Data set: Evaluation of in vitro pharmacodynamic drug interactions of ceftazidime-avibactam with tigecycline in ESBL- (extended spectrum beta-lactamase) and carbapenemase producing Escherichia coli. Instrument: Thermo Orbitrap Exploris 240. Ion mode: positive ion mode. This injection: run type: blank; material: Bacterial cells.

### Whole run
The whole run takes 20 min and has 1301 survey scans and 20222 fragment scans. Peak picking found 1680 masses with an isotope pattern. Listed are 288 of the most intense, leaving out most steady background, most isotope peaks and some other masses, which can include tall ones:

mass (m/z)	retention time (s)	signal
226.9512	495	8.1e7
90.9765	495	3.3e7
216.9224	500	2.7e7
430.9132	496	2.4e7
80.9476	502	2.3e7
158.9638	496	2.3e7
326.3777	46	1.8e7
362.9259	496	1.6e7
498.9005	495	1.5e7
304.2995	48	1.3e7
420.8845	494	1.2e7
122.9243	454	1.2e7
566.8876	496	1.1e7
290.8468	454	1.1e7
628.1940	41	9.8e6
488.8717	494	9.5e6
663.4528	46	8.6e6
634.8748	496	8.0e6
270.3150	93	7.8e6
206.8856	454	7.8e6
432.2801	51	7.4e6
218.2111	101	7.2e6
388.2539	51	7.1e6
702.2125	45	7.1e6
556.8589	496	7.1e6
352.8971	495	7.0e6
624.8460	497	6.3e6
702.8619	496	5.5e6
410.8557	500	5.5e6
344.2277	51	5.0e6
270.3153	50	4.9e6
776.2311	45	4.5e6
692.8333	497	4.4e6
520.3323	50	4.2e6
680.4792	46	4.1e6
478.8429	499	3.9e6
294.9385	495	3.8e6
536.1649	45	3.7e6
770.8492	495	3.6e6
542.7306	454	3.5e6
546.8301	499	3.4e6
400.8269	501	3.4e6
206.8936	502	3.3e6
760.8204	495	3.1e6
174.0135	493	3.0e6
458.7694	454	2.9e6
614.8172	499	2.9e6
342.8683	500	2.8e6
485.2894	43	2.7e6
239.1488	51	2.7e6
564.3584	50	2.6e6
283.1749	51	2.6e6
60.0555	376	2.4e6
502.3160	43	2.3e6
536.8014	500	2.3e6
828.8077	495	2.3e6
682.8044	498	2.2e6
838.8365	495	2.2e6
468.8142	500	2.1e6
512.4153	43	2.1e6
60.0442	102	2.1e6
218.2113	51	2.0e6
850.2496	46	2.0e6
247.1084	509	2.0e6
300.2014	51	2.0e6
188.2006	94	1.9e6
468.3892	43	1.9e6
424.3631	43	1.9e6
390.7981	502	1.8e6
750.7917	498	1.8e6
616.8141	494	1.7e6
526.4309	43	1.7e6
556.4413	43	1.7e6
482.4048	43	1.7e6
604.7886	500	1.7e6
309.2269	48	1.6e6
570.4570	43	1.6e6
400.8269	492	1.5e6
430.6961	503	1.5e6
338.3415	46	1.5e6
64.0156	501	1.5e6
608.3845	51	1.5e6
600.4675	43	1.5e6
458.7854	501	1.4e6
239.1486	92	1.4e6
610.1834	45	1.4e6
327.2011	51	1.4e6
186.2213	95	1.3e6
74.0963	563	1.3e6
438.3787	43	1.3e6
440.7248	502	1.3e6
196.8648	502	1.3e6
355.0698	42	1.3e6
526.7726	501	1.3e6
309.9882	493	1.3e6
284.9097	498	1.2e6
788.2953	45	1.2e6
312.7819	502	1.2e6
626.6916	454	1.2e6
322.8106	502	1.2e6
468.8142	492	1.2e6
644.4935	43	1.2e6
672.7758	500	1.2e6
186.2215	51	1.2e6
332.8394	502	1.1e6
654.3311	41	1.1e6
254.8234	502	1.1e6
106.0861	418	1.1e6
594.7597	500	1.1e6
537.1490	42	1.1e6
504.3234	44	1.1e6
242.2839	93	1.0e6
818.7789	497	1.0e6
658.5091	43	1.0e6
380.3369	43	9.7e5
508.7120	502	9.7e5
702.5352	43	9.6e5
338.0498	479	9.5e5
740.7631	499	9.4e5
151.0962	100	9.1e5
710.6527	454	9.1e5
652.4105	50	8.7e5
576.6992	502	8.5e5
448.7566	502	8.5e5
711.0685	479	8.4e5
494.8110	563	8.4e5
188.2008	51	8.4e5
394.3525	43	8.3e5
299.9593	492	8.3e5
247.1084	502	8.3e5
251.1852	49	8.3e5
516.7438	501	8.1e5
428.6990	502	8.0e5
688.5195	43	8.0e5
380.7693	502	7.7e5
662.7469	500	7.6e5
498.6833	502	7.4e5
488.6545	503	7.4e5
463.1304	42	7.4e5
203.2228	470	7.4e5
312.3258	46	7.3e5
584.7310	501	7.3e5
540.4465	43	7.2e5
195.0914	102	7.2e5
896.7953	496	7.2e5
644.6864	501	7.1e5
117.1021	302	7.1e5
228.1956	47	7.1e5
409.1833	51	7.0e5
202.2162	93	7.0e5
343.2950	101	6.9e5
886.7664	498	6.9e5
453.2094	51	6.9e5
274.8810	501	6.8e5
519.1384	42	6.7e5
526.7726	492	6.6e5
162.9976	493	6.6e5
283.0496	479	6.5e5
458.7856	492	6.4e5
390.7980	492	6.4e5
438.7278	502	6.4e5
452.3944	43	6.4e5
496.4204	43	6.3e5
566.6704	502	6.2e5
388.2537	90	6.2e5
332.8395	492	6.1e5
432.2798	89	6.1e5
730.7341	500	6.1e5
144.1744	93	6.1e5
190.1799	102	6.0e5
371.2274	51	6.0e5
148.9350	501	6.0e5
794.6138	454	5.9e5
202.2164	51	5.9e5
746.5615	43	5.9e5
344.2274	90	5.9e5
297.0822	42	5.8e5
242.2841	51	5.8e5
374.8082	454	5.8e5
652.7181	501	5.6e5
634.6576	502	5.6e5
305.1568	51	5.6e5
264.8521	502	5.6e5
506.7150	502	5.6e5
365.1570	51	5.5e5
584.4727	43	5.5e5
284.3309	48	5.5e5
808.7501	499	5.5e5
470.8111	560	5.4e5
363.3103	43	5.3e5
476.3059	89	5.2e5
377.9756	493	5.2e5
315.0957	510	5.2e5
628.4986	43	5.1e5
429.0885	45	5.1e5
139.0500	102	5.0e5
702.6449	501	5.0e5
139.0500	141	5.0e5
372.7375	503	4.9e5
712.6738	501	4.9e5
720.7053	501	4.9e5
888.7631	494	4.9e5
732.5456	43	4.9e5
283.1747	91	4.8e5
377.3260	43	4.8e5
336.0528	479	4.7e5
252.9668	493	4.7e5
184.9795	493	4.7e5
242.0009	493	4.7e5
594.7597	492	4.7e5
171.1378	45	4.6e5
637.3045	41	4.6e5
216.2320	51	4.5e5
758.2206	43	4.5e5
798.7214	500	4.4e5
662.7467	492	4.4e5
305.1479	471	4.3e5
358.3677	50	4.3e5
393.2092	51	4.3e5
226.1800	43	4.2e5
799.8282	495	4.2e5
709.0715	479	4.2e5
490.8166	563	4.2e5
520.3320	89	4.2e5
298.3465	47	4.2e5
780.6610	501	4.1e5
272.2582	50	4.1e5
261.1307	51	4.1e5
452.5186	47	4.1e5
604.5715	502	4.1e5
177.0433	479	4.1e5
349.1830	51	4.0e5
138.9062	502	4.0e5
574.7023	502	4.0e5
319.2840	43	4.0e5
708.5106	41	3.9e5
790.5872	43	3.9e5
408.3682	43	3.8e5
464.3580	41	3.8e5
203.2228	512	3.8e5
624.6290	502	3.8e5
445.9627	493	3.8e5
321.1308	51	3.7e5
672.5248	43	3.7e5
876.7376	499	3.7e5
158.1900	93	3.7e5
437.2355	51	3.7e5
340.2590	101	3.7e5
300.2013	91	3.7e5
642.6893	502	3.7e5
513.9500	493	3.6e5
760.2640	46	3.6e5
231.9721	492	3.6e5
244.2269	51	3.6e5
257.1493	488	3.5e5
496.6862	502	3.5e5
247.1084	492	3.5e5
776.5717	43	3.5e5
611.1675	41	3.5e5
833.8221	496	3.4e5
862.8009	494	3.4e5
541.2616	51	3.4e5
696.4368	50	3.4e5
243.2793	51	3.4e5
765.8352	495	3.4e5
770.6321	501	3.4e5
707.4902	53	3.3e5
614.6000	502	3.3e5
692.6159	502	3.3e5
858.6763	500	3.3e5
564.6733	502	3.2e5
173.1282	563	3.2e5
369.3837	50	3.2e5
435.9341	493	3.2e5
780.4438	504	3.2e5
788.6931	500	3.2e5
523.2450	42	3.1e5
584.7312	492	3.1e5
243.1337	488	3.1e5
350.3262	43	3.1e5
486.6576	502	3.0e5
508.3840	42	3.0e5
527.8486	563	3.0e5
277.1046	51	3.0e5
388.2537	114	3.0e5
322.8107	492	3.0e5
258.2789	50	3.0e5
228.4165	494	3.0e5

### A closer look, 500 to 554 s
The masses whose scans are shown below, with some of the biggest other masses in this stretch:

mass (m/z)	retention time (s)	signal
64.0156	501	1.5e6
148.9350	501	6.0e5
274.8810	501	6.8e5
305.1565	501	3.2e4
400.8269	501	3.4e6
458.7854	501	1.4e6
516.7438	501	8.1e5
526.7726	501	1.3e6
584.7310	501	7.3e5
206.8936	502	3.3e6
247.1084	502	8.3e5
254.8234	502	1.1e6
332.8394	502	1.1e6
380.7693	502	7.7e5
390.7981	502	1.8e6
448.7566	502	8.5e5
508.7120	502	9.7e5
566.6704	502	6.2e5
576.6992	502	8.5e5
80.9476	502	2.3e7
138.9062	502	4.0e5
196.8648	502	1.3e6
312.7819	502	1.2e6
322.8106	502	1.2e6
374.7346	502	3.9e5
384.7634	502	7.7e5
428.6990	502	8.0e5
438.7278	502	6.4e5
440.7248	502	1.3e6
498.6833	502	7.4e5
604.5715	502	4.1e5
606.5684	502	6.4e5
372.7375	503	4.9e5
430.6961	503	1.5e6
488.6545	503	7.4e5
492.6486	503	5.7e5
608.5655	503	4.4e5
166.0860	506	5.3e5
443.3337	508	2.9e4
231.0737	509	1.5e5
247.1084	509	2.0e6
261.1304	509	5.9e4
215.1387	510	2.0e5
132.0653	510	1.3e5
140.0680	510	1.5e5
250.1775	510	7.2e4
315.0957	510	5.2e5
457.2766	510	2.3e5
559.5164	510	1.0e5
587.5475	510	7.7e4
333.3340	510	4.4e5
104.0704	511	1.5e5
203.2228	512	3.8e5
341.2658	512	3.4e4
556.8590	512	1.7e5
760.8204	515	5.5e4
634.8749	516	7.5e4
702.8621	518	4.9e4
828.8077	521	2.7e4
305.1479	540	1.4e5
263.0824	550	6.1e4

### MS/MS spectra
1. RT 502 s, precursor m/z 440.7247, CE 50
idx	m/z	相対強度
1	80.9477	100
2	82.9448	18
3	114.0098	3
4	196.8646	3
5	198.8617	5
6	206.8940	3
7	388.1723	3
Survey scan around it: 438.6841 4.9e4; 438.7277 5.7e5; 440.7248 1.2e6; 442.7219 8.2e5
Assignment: Likely inorganic or metal-containing ion. Confidence 0.80.

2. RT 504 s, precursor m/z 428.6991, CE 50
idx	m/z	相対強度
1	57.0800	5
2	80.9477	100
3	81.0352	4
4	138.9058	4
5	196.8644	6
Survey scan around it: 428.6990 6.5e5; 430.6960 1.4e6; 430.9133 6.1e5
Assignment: Likely inorganic or metal-containing ion. Confidence 0.65.

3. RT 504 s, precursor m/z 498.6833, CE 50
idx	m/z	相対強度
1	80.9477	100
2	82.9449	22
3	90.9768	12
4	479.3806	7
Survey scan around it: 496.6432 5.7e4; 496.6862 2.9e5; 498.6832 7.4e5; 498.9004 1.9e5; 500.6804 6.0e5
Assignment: Likely inorganic or metal-containing ion. Confidence 0.65.

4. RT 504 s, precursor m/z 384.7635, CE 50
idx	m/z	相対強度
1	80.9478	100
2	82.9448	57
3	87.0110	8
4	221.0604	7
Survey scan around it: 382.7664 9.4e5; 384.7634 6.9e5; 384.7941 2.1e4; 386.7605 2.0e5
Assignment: Likely inorganic or metal-containing ion. Confidence 0.65.

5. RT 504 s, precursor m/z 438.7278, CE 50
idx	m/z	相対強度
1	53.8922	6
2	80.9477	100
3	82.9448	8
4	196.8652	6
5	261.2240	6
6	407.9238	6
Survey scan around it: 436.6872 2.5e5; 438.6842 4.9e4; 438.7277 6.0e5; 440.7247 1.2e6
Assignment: Likely inorganic or metal-containing ion. Confidence 0.65.

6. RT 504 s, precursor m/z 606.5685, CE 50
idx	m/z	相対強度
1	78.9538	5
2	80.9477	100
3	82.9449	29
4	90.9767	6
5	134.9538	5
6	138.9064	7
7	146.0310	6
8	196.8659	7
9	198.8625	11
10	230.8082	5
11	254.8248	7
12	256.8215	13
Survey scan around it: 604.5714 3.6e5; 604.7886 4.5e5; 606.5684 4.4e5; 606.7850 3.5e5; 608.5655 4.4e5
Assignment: Likely inorganic or metal-containing ion. Confidence 0.80.

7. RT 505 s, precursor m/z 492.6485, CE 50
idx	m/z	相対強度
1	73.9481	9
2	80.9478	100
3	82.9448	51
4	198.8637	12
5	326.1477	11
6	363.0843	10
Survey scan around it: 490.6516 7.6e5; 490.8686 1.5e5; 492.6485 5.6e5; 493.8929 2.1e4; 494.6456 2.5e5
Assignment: Likely inorganic or metal-containing ion. Confidence 0.65.

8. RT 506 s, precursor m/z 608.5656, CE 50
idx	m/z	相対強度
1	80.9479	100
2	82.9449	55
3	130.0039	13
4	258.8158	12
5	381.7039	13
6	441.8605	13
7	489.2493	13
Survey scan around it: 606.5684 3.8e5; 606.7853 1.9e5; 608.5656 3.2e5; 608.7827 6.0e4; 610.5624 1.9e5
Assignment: Likely inorganic or metal-containing ion. Confidence 0.65.

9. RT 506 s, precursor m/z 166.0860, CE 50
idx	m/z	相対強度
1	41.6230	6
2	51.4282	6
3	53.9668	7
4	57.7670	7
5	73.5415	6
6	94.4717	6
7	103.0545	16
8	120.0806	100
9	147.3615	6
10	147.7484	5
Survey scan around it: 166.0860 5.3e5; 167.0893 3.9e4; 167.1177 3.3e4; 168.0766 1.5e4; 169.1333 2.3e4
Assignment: Ion C9H12NO2+, likely [M+H]+ of C9H11NO2; structure open. Confidence 0.85.
Peaks:
m/z 103.0545 C8H7+ loss of CH5NO2
m/z 120.0806 C8H10N+ loss of CH2O2
Possible structures for C9H11NO2 [M+H]+ (probability):
0.26 Phenylalanine, NC(Cc1ccccc1)C(=O)O
0.74 other

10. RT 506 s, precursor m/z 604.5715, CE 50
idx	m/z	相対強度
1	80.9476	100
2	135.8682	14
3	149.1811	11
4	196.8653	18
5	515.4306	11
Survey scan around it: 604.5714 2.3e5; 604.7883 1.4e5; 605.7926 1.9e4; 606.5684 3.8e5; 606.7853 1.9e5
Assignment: Likely inorganic or metal-containing ion. Confidence 0.65.

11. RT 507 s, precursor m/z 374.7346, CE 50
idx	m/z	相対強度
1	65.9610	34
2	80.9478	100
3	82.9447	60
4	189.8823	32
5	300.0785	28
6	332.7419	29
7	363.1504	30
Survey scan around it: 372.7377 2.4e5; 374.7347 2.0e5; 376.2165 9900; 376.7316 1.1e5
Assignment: Likely inorganic or metal-containing ion. Confidence 0.65.

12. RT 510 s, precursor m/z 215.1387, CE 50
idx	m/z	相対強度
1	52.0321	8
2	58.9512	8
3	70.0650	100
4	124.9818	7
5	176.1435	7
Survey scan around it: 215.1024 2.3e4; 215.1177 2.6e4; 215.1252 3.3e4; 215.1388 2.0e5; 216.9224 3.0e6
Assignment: Ion formula probably C10H19N2O3+. Confidence 0.88. Class: Carboxylic acids and derivatives.
Peaks:
m/z 70.0650 C4H8N+ loss of C6H11NO3

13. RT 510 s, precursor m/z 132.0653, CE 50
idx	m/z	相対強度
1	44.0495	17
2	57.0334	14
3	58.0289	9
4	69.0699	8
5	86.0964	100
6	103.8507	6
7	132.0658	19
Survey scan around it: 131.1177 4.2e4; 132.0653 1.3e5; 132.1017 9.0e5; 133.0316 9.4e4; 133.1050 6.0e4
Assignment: The ion is C5H10NO3+. Some main peaks are unassigned, so the spectrum may be mixed. The spectrum may be mixed.

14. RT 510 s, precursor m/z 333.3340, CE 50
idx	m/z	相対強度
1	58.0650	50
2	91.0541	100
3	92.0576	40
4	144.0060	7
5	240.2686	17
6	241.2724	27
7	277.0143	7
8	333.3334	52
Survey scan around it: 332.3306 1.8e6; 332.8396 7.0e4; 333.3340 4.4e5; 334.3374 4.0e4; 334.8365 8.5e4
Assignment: [M]+ of C23H42N: Benzyl-dimethyl-tetradecylammonium, CCCCCCCCCCCCCC[N+](C)(C)Cc1ccccc1, or an isomer much like it. Confidence 0.90. Class: Benzene and substituted derivatives. The selected precursor is its M+1 isotope peak.

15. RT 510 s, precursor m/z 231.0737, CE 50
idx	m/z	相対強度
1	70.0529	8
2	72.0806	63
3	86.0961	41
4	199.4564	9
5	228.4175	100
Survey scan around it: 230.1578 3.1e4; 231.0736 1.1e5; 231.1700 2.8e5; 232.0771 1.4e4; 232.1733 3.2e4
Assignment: The ion is C10H12N2NaO3+. This ion alone may not settle the call. The spectrum may be mixed.

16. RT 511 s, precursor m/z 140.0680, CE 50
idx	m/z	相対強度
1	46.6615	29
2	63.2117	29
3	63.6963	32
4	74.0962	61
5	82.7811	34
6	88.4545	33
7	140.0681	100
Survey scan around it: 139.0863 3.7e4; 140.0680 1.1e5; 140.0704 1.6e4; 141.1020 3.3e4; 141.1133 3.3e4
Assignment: Ion formula probably C5H11NNaO2+. This ion alone may not settle the call. Some main peaks are unassigned, so the spectrum may be mixed.

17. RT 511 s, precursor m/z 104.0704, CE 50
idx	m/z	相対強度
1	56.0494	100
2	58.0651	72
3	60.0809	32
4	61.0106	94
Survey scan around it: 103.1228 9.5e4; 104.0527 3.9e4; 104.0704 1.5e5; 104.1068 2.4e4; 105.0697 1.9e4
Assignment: Ion C4H10NO2+, likely [M+H]+ of C4H9NO2; structure open. Confidence 0.83.
Peaks:
m/z 56.0494 C3H6N+ loss of CH4O2
m/z 58.0651 C3H8N+ loss of CH2O2
m/z 60.0809 C3H10N+ loss of CO2
Possible structures for C4H9NO2 [M+H]+ (probability):
0.11 (3-aminooxetan-3-yl)methanol, NC1(CO)COC1
0.89 other

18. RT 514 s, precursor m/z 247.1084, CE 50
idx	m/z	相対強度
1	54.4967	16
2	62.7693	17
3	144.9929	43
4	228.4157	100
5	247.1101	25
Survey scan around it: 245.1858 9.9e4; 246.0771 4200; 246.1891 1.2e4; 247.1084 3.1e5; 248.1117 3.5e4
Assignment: The ion is C8H20N2NaO3S+. This ion alone may not settle the call. Some main peaks are unassigned, so the spectrum may be mixed.

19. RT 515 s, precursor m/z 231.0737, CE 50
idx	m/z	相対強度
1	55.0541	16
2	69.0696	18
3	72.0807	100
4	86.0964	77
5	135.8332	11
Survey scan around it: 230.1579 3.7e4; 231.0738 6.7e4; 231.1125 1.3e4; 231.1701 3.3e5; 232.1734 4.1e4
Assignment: The ion is C10H12N2NaO3+. This ion alone may not settle the call. Confidence 0.98.
Peaks:
m/z 55.0541 C4H7+ loss of C6H5N2NaO3
m/z 69.0696 C5H9+ loss of C5H3N2NaO3
m/z 72.0807 C4H10N+ loss of C6H2NNaO3

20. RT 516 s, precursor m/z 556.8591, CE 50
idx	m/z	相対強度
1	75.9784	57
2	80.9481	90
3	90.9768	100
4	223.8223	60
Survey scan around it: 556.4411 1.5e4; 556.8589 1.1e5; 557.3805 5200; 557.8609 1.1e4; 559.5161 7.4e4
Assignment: Likely inorganic or metal-containing ion. Confidence 0.65.

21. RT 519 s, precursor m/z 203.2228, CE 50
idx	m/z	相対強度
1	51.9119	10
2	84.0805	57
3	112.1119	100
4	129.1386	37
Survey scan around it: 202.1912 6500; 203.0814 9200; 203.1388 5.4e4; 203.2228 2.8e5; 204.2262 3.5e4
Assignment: Likely Spermine, NCCCNCCCCNCCCN (C10H26N4, [M+H]+). Some main peaks are unassigned, so the spectrum may be mixed.

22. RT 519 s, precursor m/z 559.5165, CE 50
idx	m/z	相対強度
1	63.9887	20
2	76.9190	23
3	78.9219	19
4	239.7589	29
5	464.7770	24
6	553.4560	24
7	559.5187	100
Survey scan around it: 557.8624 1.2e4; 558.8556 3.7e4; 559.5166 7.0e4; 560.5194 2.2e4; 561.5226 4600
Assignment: Likely inorganic or metal-containing ion. Confidence 0.65.

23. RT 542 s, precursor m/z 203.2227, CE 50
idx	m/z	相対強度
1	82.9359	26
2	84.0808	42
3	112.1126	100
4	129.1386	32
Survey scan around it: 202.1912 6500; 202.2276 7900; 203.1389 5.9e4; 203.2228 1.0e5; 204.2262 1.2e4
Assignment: Likely Spermine, NCCCNCCCCNCCCN (C10H26N4, [M+H]+). Some main peaks are unassigned, so the spectrum may be mixed.

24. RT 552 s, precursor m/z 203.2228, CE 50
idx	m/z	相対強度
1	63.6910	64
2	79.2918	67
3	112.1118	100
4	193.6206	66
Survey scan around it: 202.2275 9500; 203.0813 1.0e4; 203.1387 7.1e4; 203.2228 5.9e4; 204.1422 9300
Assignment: The ion is C10H27N4+. A better scan would help confirm this. Some main peaks are unassigned, so the spectrum may be mixed. The spectrum may be mixed.

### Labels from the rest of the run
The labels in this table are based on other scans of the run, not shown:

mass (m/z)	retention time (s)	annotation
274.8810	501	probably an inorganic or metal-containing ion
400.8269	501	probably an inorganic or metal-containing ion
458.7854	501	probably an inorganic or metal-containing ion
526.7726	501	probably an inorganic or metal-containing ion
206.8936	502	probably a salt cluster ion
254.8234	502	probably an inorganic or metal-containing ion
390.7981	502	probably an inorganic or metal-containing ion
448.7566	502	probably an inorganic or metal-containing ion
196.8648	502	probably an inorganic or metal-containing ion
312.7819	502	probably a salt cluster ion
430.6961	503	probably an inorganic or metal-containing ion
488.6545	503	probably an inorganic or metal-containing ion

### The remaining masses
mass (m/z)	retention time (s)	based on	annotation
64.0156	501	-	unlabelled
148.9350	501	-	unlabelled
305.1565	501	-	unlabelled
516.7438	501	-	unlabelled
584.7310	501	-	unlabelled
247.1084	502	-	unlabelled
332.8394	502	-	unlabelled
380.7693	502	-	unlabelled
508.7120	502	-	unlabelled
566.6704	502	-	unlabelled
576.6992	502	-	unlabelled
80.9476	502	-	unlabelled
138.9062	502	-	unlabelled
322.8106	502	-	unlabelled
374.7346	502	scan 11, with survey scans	probably an isotope peak of 372.7375
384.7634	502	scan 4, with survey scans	probably an isotope peak of 382.7664
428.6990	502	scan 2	probably an inorganic or metal-containing ion
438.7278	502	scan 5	probably an inorganic or metal-containing ion
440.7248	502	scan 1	probably an inorganic or metal-containing ion
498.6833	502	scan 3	probably an inorganic or metal-containing ion
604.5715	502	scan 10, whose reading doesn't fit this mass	unlabelled
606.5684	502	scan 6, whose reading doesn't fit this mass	unlabelled
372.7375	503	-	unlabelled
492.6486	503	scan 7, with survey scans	probably an isotope peak of 490.6516
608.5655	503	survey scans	probably an isotope peak of 606.5684
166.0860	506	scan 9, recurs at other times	probably C9H11NO2 [M+H]+ (perhaps background, or a peak's tail)
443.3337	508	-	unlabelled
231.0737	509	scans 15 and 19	probably C10H12N2NaO3+ (the spectrum may be mixed)
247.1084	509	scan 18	probably C8H20N2NaO3S+ (the spectrum may be mixed)
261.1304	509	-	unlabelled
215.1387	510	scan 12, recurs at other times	tentatively C10H19N2O3+ (perhaps background, or a peak's tail)
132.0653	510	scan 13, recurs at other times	probably C5H10NO3+ (the spectrum may be mixed) (perhaps background, or a peak's tail)
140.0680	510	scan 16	tentatively C5H11NNaO2+ (the spectrum may be mixed)
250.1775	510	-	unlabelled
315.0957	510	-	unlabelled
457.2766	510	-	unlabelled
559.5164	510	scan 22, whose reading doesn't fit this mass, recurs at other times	unlabelled (perhaps background, or a peak's tail)
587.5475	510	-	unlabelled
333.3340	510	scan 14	perhaps an isotope peak of C23H42N+
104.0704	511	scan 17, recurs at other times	probably C4H9NO2 [M+H]+ (perhaps background, or a peak's tail)
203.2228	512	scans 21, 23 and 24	likely Spermine, C10H26N4 [M+H]+ (the spectrum may be mixed)
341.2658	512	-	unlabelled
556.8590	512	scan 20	probably an inorganic or metal-containing ion
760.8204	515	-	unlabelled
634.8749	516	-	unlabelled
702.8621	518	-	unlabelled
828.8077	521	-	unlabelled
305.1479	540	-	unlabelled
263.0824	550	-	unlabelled